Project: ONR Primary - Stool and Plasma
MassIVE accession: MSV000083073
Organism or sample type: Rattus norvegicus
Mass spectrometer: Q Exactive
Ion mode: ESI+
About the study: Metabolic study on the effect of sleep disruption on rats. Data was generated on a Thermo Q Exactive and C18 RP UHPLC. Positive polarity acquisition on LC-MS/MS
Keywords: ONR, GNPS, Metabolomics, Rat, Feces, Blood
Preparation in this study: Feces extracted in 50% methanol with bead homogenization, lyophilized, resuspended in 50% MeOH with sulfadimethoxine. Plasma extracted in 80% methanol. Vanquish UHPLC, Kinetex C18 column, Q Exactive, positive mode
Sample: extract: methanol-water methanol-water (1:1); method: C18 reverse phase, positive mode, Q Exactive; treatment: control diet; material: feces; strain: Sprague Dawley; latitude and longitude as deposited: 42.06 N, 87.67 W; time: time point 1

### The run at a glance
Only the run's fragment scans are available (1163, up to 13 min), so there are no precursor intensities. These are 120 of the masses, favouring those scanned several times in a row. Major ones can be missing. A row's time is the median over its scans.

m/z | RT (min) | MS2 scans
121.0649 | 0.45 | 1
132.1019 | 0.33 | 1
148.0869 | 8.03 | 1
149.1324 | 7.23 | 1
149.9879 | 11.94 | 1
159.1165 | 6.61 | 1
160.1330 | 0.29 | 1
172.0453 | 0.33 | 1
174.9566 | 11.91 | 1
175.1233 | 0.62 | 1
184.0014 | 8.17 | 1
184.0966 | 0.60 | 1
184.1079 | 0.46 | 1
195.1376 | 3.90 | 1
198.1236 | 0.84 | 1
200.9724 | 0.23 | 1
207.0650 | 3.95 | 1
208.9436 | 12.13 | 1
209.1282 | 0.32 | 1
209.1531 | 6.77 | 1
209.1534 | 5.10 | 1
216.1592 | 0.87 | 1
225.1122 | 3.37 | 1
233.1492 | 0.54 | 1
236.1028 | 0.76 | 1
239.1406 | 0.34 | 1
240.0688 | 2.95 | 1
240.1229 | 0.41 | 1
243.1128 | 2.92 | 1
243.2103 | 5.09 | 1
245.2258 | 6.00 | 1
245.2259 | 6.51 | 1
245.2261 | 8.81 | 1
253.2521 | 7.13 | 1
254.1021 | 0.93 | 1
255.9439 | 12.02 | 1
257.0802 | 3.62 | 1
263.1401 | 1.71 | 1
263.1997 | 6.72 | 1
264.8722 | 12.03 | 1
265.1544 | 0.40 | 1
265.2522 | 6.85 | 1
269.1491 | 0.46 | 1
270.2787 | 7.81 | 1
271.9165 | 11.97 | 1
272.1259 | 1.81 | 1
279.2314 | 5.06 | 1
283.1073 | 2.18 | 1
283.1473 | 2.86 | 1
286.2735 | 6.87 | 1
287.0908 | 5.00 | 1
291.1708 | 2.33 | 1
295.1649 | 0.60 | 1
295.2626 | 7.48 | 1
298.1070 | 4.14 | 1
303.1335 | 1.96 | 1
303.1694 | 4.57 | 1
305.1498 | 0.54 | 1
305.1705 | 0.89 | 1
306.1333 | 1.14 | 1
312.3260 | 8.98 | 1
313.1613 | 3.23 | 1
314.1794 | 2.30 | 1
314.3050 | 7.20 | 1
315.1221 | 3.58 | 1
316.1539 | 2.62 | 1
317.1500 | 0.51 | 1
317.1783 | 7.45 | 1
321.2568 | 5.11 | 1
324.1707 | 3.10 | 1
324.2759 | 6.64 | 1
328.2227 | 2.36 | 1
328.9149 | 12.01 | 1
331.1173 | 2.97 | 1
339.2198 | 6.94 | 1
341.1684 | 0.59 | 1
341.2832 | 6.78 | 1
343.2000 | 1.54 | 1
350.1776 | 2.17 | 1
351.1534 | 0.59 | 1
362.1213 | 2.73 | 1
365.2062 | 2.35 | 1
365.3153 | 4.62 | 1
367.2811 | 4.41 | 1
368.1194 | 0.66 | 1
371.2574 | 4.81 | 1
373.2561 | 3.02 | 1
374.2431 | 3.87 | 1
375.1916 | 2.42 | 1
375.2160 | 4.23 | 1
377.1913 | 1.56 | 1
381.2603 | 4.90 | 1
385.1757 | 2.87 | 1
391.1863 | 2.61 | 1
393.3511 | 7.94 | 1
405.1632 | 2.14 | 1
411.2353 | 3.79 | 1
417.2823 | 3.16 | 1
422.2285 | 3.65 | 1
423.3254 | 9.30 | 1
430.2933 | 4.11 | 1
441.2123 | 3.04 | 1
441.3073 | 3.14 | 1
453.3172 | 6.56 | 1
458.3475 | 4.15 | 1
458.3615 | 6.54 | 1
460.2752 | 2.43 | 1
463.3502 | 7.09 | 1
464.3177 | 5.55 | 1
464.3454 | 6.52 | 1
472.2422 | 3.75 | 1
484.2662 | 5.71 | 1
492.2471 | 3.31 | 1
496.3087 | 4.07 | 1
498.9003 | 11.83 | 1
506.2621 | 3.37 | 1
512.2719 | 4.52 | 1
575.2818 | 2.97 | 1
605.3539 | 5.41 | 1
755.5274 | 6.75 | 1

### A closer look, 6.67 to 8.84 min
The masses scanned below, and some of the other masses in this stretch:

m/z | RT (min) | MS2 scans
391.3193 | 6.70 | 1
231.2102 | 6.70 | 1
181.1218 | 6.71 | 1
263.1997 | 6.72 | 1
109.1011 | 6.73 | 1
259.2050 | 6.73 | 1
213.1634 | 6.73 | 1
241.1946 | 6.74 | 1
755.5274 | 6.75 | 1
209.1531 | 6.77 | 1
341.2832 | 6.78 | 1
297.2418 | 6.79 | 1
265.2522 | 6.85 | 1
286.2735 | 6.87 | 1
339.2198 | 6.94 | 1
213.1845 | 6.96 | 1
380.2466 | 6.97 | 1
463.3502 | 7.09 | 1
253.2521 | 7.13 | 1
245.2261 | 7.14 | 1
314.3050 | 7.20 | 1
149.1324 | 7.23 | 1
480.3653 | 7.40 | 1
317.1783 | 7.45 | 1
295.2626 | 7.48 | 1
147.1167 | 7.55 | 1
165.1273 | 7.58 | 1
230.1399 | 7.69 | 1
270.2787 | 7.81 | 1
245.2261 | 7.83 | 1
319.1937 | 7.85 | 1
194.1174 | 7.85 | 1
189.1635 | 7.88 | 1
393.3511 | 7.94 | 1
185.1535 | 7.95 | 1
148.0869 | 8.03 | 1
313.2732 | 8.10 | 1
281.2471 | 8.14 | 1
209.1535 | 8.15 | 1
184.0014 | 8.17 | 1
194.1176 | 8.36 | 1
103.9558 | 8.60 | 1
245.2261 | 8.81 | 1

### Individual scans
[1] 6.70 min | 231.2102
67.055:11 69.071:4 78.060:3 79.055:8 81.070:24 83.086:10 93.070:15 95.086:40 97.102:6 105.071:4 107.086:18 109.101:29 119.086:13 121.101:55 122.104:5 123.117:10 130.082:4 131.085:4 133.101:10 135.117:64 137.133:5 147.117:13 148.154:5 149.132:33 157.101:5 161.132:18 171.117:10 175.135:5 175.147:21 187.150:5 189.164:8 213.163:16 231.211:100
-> Assigned ions: 149.132 C11H17+, 135.117 C10H15+, 121.101 C9H13+, 95.086 C7H11+. Ion formula C17H27+; adduct and structure open.
Chance of each structure for C17H28O [M+H-H2O]+:
- OC1(C2CCC3CCCCC3C2)C2CCCCC21 11%
- 8-(cyclohepten-1-yl)spiro[4.5]decan-8-ol, OC1(C2=CCCCCC2)CCC2(CCCC2)CC1 5%
- di(cycloocten-1-yl)methanol, OC(C1=CCCCCCC1)C1=CCCCCCC1 4%
- something else 80%

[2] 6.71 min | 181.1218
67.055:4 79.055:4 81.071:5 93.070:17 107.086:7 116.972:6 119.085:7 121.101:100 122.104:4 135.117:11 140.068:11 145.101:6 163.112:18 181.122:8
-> Ion formula C11H17O2+; adduct and structure open.

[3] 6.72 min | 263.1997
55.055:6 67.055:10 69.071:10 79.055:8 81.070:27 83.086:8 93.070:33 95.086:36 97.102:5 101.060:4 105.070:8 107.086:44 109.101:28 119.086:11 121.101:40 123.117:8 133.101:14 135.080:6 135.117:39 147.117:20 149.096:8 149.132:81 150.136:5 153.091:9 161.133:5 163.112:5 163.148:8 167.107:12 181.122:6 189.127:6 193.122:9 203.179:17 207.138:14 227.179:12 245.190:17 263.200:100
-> Assigned product ions: 149.132 C11H17+, 135.117 C10H15+, 121.101 C9H13+, 107.086 C8H11+. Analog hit: 4-hydroxy-6-[2-(2-methyl-1,2,4a,5,6,7,8,8a-octahydronaphthalen-1-yl)ethyl]oxan-2-one | CC1C=CC2CCCCC2C1CCC1CC(O)CC(=O)O1 | [M+H-H2O]+ | delta -12.0000 | -C. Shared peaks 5, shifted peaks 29. Ion formula C17H27O2+. The formula is firmer than the structure.

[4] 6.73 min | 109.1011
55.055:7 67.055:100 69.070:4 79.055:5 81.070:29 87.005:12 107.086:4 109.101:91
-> Fragment formulas: 81.070 C6H9+, 67.055 C5H7+, 55.055 C4H7+. Ion formula C8H13+; adduct and structure open.

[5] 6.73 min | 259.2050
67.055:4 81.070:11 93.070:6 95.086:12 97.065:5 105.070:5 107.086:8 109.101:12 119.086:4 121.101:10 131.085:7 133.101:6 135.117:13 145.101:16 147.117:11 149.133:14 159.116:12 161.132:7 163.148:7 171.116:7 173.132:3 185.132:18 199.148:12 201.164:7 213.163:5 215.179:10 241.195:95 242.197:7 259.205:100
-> Fragment formulas: 241.195 C18H25+, 185.132 C14H17+. Ion formula C18H27O+; adduct and structure open.

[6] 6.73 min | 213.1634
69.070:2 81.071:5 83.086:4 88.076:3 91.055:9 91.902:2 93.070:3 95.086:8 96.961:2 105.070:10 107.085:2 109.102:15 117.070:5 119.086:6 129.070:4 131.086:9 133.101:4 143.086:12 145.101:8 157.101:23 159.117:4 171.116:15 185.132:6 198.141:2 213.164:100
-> Peaks explained: 171.116 C13H15+, 157.101 C12H13+, 109.102 C8H13+. Ion formula C16H21+; adduct and structure open.

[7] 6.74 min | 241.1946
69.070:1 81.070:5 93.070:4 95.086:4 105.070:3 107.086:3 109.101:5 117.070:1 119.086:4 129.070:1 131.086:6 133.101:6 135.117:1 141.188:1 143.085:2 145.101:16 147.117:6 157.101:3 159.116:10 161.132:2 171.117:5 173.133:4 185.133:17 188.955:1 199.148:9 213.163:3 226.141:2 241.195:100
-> Fragments: 199.148 C15H19+, 185.133 C14H17+, 159.116 C12H15+, 147.117 C11H15+, 145.101 C11H13+, 131.086 C10H11+. Ion formula C18H25+; adduct and structure open.

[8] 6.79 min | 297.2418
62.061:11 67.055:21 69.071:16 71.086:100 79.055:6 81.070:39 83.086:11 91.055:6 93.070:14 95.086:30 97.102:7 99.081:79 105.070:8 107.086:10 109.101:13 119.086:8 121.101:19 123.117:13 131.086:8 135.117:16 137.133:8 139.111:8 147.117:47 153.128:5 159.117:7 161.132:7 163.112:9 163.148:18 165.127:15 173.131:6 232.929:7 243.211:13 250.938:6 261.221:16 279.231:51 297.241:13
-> Assigned product ions: 147.117 C11H15+, 99.081 C6H11O+, 71.086 C5H11+. Ion formula C18H33O3+; adduct and structure open.

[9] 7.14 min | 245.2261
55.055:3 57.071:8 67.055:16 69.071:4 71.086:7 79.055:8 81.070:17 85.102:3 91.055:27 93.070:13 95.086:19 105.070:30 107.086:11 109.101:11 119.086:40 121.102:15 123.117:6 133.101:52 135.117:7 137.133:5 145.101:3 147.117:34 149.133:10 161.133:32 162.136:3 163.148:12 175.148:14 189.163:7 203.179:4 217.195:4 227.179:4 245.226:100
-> Peaks explained: 161.133 C12H17+, 147.117 C11H15+, 133.101 C10H13+, 119.086 C9H11+. Ion formula C18H29+; adduct and structure open.

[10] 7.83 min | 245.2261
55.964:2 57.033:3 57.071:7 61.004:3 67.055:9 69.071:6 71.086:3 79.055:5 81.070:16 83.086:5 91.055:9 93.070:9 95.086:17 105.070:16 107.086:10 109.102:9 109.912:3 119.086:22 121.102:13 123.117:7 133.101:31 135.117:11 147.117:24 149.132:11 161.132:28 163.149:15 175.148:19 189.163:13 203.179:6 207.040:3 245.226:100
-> Peaks explained: 161.132 C12H17+, 147.117 C11H15+, 133.101 C10H13+. Ion formula C18H29+; adduct and structure open.

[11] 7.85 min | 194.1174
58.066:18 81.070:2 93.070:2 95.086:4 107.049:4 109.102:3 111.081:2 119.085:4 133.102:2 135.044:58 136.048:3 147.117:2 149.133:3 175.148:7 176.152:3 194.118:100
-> Assigned ions: 135.044 C8H7O2+, 107.049 C7H7O+, 95.086 C7H11+, 58.066 C3H8N+. Ion formula C11H16NO2+; adduct and structure open.

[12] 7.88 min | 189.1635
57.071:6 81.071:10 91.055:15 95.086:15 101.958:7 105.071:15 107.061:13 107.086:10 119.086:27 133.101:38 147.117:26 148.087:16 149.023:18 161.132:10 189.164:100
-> Fragment formulas: 147.117 C11H15+, 133.101 C10H13+, 119.086 C9H11+, 105.071 C8H9+, 95.086 C7H11+, 91.055 C7H7+. Ion formula C14H21+; adduct and structure open.
Chance of each structure for C14H22O [M+H-H2O]+:
- C=C(C)C1CCC2(C)CCC(O)C=C2C1 9%
- CC1(O)CCC2C=CCC3C(C21)C3(C)C (in silico) 3%
- CC1=CC2(C=CC(C)O2)C(C(C)C)CC1 3%
- something else 85%

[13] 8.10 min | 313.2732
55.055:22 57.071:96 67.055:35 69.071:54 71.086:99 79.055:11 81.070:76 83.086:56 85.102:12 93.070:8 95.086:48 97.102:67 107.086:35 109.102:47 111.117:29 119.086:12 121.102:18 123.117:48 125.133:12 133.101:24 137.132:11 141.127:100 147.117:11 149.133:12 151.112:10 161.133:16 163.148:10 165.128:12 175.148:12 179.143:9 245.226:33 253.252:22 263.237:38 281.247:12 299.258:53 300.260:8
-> Peaks explained: 141.127 C9H17O+, 97.102 C7H13+, 83.086 C6H11+, 81.070 C6H9+, 71.086 C5H11+, 57.071 C4H9+. Likely formula C19H36O3 ([M+H]+, ion C19H37O3+). Likely class: Fatty Acyls.
Chance of each structure for C19H36O3 [M+H]+:
- Methyl 10-oxooctadecanoate, CCCCCCCCC(=O)CCCCCCCCC(=O)OC 27%
- something else 73%

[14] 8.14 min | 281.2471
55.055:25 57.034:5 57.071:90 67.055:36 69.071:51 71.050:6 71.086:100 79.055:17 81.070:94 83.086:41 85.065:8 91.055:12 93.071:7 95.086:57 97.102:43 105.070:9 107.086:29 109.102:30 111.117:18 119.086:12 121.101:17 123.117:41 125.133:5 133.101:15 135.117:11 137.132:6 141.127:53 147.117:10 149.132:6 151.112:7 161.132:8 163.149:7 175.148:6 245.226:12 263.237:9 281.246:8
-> Peaks explained: 141.127 C9H17O+, 95.086 C7H11+, 81.070 C6H9+, 71.086 C5H11+, 69.071 C5H9+, 57.071 C4H9+. Ion formula C18H33O2+; adduct and structure open. Likely class: Fatty Acyls.

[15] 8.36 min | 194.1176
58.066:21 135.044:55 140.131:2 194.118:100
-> Assigned ions: 135.044 C8H7O2+, 58.066 C3H8N+. Likely formula C11H15NO2 ([M+H]+, ion C11H16NO2+).
Chance of each structure for C11H15NO2 [M+H]+:
- 1,3-Benzodioxolylbutanamine, CCC(N)Cc1ccc2c(c1)OCO2 22%
- 3-[[ethyl(methyl)amino]methyl]benzoic acid, CCN(C)Cc1cccc(C(=O)O)c1 6%
- CNC(C)Cc1cccc(C(=O)O)c1 (in silico) 3%
- something else 69%

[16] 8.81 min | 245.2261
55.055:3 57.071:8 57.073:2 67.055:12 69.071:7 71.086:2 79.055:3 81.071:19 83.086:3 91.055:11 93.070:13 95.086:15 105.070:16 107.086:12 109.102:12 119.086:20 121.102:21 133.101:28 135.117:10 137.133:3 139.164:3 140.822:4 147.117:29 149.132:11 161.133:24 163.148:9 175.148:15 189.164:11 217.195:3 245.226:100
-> Peaks explained: 161.133 C12H17+, 147.117 C11H15+, 133.101 C10H13+. Ion formula C18H29+; adduct and structure open.

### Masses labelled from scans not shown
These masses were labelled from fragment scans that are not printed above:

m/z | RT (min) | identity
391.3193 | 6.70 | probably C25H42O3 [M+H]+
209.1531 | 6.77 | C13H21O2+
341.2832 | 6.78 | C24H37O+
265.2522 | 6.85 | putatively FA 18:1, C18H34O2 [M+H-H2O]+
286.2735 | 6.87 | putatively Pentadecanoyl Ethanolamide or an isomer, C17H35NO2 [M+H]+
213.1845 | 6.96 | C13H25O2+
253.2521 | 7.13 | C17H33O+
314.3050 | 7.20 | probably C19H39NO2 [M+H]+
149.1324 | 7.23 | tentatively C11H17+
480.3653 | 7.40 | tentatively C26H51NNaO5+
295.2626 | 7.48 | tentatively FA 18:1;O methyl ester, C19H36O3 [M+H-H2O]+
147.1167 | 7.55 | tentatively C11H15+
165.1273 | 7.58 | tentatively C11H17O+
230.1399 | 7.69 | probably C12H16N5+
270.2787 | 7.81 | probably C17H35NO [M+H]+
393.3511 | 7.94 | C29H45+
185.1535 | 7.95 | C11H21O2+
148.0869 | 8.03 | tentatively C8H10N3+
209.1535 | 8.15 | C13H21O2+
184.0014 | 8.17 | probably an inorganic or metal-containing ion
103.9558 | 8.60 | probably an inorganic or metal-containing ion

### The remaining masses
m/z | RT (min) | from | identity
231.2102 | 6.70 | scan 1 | C17H27+
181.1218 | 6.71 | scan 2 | C11H17O2+
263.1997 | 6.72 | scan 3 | C17H27O2+
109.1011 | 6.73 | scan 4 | C8H13+
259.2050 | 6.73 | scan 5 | C18H27O+
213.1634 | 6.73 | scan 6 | C16H21+
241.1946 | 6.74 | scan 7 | C18H25+
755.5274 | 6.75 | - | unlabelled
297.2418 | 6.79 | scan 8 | C18H33O3+
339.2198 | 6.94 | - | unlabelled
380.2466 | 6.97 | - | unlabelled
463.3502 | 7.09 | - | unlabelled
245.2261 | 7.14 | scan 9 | C18H29+
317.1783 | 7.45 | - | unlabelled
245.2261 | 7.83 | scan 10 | C18H29+
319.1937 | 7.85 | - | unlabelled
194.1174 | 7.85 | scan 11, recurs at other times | C11H16NO2+ (perhaps background, or a peak's tail)
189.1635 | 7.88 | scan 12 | C14H21+
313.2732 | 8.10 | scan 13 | probably C19H36O3 [M+H]+
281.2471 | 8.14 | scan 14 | C18H33O2+
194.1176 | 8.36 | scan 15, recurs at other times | probably C11H15NO2 [M+H]+ (perhaps background, or a peak's tail)
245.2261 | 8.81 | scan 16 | C18H29+